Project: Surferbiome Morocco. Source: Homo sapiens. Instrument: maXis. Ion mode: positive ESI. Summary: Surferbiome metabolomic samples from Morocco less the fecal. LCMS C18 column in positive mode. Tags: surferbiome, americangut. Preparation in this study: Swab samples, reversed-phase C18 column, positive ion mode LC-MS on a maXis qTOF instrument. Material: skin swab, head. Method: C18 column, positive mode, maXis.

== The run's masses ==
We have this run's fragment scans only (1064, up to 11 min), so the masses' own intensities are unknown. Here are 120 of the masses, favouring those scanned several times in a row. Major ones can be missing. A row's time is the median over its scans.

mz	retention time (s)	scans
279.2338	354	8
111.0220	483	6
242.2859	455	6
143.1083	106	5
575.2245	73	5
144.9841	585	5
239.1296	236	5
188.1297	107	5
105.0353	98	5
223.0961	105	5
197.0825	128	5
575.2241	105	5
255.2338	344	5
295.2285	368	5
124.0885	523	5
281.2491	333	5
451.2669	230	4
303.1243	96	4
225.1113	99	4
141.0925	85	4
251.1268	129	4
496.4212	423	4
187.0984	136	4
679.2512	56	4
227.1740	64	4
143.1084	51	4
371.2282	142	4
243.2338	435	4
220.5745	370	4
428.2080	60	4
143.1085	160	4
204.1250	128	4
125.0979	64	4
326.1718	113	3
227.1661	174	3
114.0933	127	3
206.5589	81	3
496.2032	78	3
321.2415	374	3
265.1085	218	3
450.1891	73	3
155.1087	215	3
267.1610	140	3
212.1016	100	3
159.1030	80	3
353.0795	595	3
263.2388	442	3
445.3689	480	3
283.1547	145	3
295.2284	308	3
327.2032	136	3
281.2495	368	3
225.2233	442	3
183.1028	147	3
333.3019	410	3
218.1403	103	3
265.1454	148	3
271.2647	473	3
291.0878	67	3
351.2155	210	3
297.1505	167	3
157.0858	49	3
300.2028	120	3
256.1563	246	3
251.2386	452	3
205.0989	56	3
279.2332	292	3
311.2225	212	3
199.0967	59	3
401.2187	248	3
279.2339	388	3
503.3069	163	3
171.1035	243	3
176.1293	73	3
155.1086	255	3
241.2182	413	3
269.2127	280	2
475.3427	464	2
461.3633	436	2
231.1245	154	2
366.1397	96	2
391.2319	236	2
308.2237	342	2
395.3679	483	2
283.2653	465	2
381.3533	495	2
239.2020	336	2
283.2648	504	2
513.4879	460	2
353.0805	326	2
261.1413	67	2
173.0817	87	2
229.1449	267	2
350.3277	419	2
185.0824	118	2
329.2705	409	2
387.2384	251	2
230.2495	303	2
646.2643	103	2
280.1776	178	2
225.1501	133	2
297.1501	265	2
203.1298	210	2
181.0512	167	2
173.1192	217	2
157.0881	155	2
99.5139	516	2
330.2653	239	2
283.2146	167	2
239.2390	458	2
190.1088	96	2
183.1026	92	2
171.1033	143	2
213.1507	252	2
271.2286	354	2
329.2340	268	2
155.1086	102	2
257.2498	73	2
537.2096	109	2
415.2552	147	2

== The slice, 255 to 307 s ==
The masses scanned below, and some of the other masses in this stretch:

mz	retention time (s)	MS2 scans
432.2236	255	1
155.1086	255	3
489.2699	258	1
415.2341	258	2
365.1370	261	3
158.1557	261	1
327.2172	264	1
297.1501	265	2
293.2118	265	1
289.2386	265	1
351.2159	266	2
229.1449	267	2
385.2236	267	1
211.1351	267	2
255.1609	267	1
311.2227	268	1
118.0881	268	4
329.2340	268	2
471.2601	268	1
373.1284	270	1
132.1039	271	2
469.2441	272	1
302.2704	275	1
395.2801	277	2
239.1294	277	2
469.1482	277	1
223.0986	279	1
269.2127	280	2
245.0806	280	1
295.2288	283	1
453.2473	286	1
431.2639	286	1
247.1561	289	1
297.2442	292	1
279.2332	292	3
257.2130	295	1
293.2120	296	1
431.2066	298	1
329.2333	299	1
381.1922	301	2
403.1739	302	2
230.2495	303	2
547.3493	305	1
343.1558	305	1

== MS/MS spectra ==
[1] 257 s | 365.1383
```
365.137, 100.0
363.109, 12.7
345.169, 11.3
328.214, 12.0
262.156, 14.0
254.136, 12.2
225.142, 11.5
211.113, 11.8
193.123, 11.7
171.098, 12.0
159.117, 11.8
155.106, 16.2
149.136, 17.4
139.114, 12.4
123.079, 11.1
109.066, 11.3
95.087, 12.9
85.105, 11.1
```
Composition C20H22NaO5+; not identified further. This ion alone may not settle the call.

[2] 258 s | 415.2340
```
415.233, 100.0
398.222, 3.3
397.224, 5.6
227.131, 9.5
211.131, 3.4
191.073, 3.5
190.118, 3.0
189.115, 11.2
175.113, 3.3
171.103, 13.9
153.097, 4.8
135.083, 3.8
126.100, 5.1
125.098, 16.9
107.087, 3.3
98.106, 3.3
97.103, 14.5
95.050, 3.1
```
Mass differences fit H2O to 397.224. Fragments with one fitting formula: 107.087 C8H11+, 97.103 C7H13+.

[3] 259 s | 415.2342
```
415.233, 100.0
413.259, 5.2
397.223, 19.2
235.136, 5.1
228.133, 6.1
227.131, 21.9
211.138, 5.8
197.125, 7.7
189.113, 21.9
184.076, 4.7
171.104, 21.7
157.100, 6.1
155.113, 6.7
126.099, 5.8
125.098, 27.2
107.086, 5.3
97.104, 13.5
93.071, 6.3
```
Tentative composition C21H35O8+. Possibly formed in the source. Estimated probability 0.71.
Annotated peaks:
- 93.071 C7H9+
- 107.086 C8H11+
- 125.098 C8H13O+
- 171.104 C9H15O3+
- 189.113 C9H17O4+
- 227.131 C12H19O4+
- 235.136 C14H19O3+
- 397.223 C21H33O7+ (loss of H2O)
- 415.233 precursor

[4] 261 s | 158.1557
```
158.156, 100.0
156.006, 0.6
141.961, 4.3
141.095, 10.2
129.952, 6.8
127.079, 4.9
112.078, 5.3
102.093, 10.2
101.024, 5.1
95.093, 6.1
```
Mass differences fit C4H8 to 102.093.

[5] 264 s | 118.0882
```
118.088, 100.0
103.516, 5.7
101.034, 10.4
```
Tentative composition C5H12NO2+. Possibly formed in the source.

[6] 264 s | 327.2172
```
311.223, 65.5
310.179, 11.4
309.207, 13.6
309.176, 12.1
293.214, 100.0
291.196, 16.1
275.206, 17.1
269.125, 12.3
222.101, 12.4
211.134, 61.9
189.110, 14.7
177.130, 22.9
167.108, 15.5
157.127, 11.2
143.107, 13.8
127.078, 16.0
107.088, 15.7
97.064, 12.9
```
Tentative composition C18H31O5+.

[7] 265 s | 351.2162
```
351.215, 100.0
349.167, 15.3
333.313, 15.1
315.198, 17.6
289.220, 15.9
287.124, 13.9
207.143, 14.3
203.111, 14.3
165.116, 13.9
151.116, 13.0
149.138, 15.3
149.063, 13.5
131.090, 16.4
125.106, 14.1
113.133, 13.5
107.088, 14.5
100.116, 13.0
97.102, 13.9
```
Tentative composition C18H32NaO5+. This ion alone may not settle the call. Some main peaks are unassigned, so the spectrum may be mixed.

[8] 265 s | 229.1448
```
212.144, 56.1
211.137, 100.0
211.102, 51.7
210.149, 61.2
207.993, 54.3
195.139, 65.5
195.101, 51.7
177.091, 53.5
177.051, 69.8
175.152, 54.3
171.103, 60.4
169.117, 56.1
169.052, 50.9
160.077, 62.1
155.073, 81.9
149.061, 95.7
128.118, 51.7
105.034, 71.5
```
Tentative composition C12H21O4+. Some main peaks are unassigned, so the spectrum may be mixed.

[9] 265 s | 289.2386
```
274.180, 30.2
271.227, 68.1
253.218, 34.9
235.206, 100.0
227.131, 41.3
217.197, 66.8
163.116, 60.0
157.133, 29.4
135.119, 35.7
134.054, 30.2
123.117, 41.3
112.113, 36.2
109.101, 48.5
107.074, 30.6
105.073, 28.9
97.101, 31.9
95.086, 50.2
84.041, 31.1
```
Tentative composition C16H33O4+. Some main peaks are unassigned, so the spectrum may be mixed.

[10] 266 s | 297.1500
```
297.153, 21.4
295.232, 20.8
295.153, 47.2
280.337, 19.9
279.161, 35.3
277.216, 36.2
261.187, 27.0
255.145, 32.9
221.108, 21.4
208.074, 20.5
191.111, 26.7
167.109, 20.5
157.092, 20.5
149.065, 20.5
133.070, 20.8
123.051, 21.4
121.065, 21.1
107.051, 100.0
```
Tentative composition C19H21O3+. Some main peaks are unassigned, so the spectrum may be mixed.

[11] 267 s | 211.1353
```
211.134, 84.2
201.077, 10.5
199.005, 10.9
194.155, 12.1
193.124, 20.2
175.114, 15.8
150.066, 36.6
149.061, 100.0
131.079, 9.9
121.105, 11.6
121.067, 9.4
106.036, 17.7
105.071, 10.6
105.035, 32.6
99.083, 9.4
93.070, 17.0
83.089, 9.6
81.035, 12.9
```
Tentative composition C12H19O3+. Estimated probability 0.80.
Annotated peaks:
- 81.035 C5H5O+
- 93.070 C7H9+
- 99.083 C6H11O+
- 105.035 C7H5O+
- 105.071 C8H9+
- 121.067 C8H9O+ (loss of C4H10O2)
- 149.061 C9H9O2+
- 175.114 C12H15O+ (loss of 2 H2O)
- 193.124 C12H17O2+ (loss of H2O)
- 211.134 precursor

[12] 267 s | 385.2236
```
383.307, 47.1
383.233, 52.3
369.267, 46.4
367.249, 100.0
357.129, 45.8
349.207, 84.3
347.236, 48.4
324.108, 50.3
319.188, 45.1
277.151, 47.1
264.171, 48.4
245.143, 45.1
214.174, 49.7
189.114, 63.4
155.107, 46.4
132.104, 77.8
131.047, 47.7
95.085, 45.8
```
Tentative composition C21H29N4O3+. This scan alone may not settle the call. Estimated probability 0.71.
Candidates for C21H28N4O3 [M+H]+, with the chance of each:
- N-(2-adamantyl)-3-nitro-4-piperazin-1-ylbenzamide, O=C(NC1C2CC3CC(C2)CC1C3)c1ccc(N2CCNCC2)c([N+](=O)[O-])c1 24%
- not listed 76%
Annotated peaks:
- 95.085 C7H11+
- 131.047 C4H7N2O3+
- 132.104 C6H14NO2+
- 155.107 C9H15O2+
- 189.114 C10H13N4+
- 264.171 C14H22N3O2+
- 349.207 C21H25N4O+ (loss of 2 H2O)

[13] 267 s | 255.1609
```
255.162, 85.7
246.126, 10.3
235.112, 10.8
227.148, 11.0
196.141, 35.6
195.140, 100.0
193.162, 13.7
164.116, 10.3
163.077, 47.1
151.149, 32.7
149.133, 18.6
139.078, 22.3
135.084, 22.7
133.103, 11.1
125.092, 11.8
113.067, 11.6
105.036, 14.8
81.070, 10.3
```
Tentative composition C14H23O4+. Estimated probability 0.59.
Annotated peaks:
- 81.070 C6H9+
- 105.036 C7H5O+
- 133.103 C10H13+
- 139.078 C8H11O2+
- 149.133 C11H17+
- 151.149 C11H19+
- 193.162 C13H21O+ (loss of CH2O3)
- 195.140 C12H19O2+ (loss of C2H4O2)
- 255.162 precursor

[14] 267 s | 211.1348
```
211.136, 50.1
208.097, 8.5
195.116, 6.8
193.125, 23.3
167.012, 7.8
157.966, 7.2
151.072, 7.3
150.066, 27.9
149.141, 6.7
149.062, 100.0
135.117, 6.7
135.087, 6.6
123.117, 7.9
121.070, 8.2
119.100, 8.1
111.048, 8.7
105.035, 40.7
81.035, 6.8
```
Composition C12H19O3+; not identified further. Estimated probability 0.94.
Annotated peaks:
- 81.035 C5H5O+
- 105.035 C7H5O+
- 123.117 C9H15+ (loss of C3H4O3)
- 135.117 C10H15+ (loss of C2H4O3)
- 149.062 C9H9O2+
- 193.125 C12H17O2+ (loss of H2O)
- 211.136 precursor

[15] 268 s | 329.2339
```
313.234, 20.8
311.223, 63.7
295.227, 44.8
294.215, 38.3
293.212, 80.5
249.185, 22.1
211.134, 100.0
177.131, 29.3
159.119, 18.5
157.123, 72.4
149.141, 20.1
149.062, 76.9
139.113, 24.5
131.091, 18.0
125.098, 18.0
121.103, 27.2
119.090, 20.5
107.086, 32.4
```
Tentative composition C18H33O5+. Estimated probability 0.81.
Annotated peaks:
- 107.086 C8H11+
- 121.103 C9H13+
- 125.098 C8H13O+
- 139.113 C9H15O+
- 149.062 C9H9O2+
- 157.123 C9H17O2+
- 159.119 C12H15+
- 211.134 C12H19O3+
- 249.185 C16H25O2+
- 293.212 C18H29O3+ (loss of 2 H2O)
- 311.223 C18H31O4+ (loss of H2O)

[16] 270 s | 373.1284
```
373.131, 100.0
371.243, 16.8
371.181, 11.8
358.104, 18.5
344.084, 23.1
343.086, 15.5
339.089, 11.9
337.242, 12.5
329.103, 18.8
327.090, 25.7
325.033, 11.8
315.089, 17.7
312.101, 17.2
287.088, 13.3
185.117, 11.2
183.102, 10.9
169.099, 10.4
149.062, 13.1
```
Tentative composition C20H21O7+. This scan alone may not settle the call.

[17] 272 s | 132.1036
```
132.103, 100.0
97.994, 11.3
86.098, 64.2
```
[M+H]+ of C6H13NO2; a weak lead is Leucine, CC(C)CC(N)C(=O)O or something close to it. Estimated probability 0.54. Likely class: Carboxylic acids and derivatives. This scan alone may not settle the call.
Annotated peaks:
- 86.098 C5H12N+ (loss of CH2O2)
- 132.103 precursor

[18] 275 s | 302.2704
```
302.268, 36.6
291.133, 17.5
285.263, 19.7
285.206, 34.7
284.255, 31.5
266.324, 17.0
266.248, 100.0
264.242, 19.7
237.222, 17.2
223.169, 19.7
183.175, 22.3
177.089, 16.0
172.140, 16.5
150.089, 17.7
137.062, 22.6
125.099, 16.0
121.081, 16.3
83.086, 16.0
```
Tentative composition C17H36NO3+. Some main peaks are unassigned, so the spectrum may be mixed.

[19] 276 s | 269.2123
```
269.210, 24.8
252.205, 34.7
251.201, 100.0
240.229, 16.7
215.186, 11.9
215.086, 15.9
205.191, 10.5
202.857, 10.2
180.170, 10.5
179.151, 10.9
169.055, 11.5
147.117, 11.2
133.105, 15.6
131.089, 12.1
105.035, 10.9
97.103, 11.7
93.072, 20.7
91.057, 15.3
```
Tentative composition C16H29O3+.

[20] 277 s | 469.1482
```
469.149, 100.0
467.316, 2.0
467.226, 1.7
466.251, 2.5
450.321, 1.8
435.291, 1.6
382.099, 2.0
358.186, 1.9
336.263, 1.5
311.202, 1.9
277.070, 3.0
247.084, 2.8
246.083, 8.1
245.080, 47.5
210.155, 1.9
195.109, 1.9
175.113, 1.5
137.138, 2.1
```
Tentative composition C23H26NaO9+. This ion alone may not settle the call. Estimated probability 0.73.
Annotated peaks:
- 245.080 C12H14NaO4+
- 277.070 C12H14NaO6+
- 469.149 precursor

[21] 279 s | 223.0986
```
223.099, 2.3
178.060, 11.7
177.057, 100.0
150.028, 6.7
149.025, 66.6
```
Likely Diethyl phthalate, CCOC(=O)c1ccccc1C(=O)OCC (C12H14O4, [M+H]+). This scan alone may not settle the call. Estimated probability 0.86.
Candidates for C12H14O4 [M+H]+, with the chance of each:
- Diethyl phthalate, CCOC(=O)c1ccccc1C(=O)OCC 86%
- not listed 14%
Annotated peaks:
- 149.025 C8H5O3+ (loss of C4H10O)
- 177.057 C10H9O3+ (loss of C2H6O)
- 223.099 precursor

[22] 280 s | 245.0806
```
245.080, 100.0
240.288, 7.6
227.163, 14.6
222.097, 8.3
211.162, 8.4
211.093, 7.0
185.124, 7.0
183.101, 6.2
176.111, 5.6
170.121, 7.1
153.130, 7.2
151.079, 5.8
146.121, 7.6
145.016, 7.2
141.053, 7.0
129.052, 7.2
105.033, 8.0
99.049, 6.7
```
Appears at about the same time as scan 21, and the two masses fit one molecule, C12H14O4, as [M+H]+ there and [M+Na]+ here. So this ion is probably C12H14NaO4+.

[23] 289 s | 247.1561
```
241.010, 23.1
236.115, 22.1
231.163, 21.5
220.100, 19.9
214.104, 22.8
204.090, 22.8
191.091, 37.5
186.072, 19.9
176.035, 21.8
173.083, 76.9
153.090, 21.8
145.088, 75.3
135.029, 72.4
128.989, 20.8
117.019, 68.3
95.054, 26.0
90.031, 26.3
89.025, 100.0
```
Tentative composition C12H23O5+.

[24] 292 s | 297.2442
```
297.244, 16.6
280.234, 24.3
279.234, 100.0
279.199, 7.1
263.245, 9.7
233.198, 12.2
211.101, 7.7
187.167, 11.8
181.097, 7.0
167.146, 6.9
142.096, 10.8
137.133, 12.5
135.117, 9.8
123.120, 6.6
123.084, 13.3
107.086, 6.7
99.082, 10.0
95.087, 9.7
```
Composition C18H33O3+; not identified further. Estimated probability 0.95.
Annotated peaks:
- 95.087 C7H11+
- 99.082 C6H11O+
- 107.086 C8H11+
- 123.120 C9H15+
- 135.117 C10H15+
- 137.133 C10H17+
- 167.146 C11H19O+
- 279.234 C18H31O2+ (loss of H2O)
- 297.244 precursor

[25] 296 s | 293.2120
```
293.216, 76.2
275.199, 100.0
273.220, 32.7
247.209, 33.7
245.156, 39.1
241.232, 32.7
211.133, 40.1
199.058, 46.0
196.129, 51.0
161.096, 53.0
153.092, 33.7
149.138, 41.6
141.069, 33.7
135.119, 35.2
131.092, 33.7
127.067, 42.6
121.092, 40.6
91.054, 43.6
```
Tentative composition C18H29O3+. This scan alone may not settle the call. Some main peaks are unassigned, so the spectrum may be mixed.

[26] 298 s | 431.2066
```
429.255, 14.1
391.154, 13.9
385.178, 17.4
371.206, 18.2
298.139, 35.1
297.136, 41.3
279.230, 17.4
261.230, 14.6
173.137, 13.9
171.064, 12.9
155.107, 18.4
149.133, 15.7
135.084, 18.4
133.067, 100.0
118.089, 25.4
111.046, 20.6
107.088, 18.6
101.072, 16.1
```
Fragments with one fitting formula: 118.089 C5H12NO2+, 101.072 C4H9N2O+.

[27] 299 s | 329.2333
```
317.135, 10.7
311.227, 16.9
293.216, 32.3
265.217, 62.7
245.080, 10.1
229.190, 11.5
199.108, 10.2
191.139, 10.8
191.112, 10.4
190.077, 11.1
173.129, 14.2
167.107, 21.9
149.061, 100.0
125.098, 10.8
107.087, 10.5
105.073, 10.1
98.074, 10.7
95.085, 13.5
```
Tentative composition C18H33O5+. Estimated probability 0.68.
Annotated peaks:
- 95.085 C7H11+
- 107.087 C8H11+
- 125.098 C8H13O+
- 149.061 C9H9O2+
- 167.107 C10H15O2+
- 265.217 C17H29O2+ (loss of CH2O2 + H2O)
- 293.216 C18H29O3+ (loss of 2 H2O)
- 311.227 C18H31O4+ (loss of H2O)

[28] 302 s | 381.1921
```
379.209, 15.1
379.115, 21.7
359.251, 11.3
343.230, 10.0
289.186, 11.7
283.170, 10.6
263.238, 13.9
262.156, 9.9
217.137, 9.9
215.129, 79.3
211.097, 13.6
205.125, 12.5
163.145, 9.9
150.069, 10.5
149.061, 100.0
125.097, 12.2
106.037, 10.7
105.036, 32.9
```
C20H29O7+; most likely C20H28O7 as [M+H]+. No structure assigned. This scan alone may not settle the call. Estimated probability 0.90.
Candidates for C20H28O7 [M+H]+, with the chance of each:
- O=C(O)CCCCCCCC(=O)OCCOCCOC(=O)c1ccccc1 (in silico) 18%
- not listed 82%
Annotated peaks:
- 105.036 C7H5O+
- 125.097 C8H13O+
- 149.061 C9H9O2+
- 205.125 C13H17O2+
- 211.097 C11H15O4+
- 215.129 C11H19O4+
- 283.170 C19H23O2+

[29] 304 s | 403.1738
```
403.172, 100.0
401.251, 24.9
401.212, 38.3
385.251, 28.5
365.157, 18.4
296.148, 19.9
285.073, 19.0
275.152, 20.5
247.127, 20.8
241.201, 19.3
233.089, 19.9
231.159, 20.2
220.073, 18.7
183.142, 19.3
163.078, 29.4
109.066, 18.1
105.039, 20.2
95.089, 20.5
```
Appears at about the same time as scan 28, and the two masses fit one molecule, C20H28O7, as [M+H]+ there and [M+Na]+ here. The ion is then C20H28NaO7+.

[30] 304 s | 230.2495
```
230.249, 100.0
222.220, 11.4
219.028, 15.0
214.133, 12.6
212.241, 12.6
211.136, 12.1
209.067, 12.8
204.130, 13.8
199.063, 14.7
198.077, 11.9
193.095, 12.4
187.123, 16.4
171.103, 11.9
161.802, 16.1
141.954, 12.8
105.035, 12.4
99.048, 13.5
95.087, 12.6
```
Tentative composition C14H32NO+. Some main peaks are unassigned, so the spectrum may be mixed.

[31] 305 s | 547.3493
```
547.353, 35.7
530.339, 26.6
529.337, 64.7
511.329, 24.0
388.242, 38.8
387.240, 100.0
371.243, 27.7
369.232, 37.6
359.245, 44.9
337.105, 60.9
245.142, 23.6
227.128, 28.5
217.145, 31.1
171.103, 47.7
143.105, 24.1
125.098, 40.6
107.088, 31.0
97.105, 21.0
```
Tentative composition C28H51O10+.
Annotated peaks:
- 107.088 C8H11+
- 125.098 C8H13O+
- 171.103 C9H15O3+
- 217.145 C11H21O4+
- 227.128 C12H19O4+
- 245.142 C12H21O5+
- 359.245 C19H35O6+
- 369.232 C20H33O6+
- 371.243 C20H35O6+
- 387.240 C20H35O7+
- 511.329 C28H47O8+ (loss of 2 H2O)
- 529.337 C28H49O9+ (loss of H2O)
- 547.353 precursor

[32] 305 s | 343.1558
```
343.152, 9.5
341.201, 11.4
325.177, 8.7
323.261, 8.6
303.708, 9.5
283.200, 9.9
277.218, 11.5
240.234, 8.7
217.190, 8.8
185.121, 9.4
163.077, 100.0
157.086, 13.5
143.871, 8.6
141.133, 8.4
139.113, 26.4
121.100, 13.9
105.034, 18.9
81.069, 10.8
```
Likely Di(propylene glycol) dibenzoate, CC(COCC(C)OC(=O)c1ccccc1)OC(=O)c1ccccc1 or a close isomer (C20H22O5, [M+H]+). Estimated probability 0.74.
Candidates for C20H22O5 [M+H]+, with the chance of each:
- Di(propylene glycol) dibenzoate, CC(COCC(C)OC(=O)c1ccccc1)OC(=O)c1ccccc1 43%
- 2-(2-benzoyloxypropoxy)propyl benzoate, CC(COC(=O)c1ccccc1)OCC(C)OC(=O)c1ccccc1 7%
- 3-(3-benzoyloxypropoxy)propyl benzoate, O=C(OCCCOCCCOC(=O)c1ccccc1)c1ccccc1 6%
- not listed 44%
Annotated peaks:
- 105.034 C7H5O+
- 139.113 C9H15O+
- 157.086 C8H13O3+
- 163.077 C10H11O2+

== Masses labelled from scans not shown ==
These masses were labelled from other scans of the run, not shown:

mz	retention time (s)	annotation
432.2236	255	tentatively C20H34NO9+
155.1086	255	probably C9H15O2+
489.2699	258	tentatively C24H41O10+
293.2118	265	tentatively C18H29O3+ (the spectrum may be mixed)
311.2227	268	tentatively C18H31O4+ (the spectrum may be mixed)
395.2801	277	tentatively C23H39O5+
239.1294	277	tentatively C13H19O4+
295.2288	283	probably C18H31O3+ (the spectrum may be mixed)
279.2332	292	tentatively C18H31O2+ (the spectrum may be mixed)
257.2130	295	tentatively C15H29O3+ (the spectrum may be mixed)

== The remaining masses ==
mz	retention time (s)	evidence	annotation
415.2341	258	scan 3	tentatively C21H35O8+
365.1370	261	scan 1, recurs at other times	probably C20H22NaO5+ (perhaps background, or a peak's tail)
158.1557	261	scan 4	unlabelled
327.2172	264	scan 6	tentatively C18H31O5+
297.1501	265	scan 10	tentatively C19H21O3+ (the spectrum may be mixed)
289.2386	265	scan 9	tentatively C16H33O4+ (the spectrum may be mixed)
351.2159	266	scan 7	tentatively C18H32NaO5+ (the spectrum may be mixed)
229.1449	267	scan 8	tentatively C12H21O4+ (the spectrum may be mixed)
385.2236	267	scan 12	tentatively C21H29N4O3+
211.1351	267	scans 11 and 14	tentatively C12H19O3+
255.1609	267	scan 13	tentatively C14H23O4+
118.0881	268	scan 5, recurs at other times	tentatively C5H12NO2+ (perhaps background, or a peak's tail)
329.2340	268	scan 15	tentatively C18H33O5+
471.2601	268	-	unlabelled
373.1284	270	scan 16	tentatively C20H21O7+
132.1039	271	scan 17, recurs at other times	tentatively Leucine or an isomer, C6H13NO2 [M+H]+ (perhaps background, or a peak's tail)
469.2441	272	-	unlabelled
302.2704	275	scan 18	tentatively C17H36NO3+ (the spectrum may be mixed)
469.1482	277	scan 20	tentatively C23H26NaO9+
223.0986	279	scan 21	likely Diethyl phthalate, C12H14O4 [M+H]+, usually a lab contaminant
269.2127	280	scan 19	tentatively C16H29O3+
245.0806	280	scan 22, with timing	probably [M+Na]+ of the molecule that gives 223.0986 (likely Diethyl phthalate), usually a lab contaminant
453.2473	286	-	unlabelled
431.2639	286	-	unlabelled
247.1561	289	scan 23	tentatively C12H23O5+
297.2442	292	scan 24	C18H33O3+
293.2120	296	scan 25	tentatively C18H29O3+ (the spectrum may be mixed)
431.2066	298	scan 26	unlabelled
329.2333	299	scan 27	tentatively C18H33O5+
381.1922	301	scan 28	probably C20H28O7 [M+H]+
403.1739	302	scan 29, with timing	probably [M+Na]+ of the molecule that gives 381.1922 (C20H28O7)
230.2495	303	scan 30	tentatively C14H32NO+ (the spectrum may be mixed)
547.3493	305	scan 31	tentatively C28H51O10+
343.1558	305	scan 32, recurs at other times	likely Di(propylene glycol) dibenzoate or an isomer, C20H22O5 [M+H]+, usually a lab contaminant (perhaps background, or a peak's tail)

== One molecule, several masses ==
- At 279 s, 2 masses probably come from one molecule, likely Diethyl phthalate (C12H14O4), usually a lab contaminant: 223.0986 [M+H]+ and 245.0806 [M+Na]+.
- At 301 s, 2 masses probably come from one molecule, C20H28O7: 381.1922 [M+H]+ and 403.1739 [M+Na]+.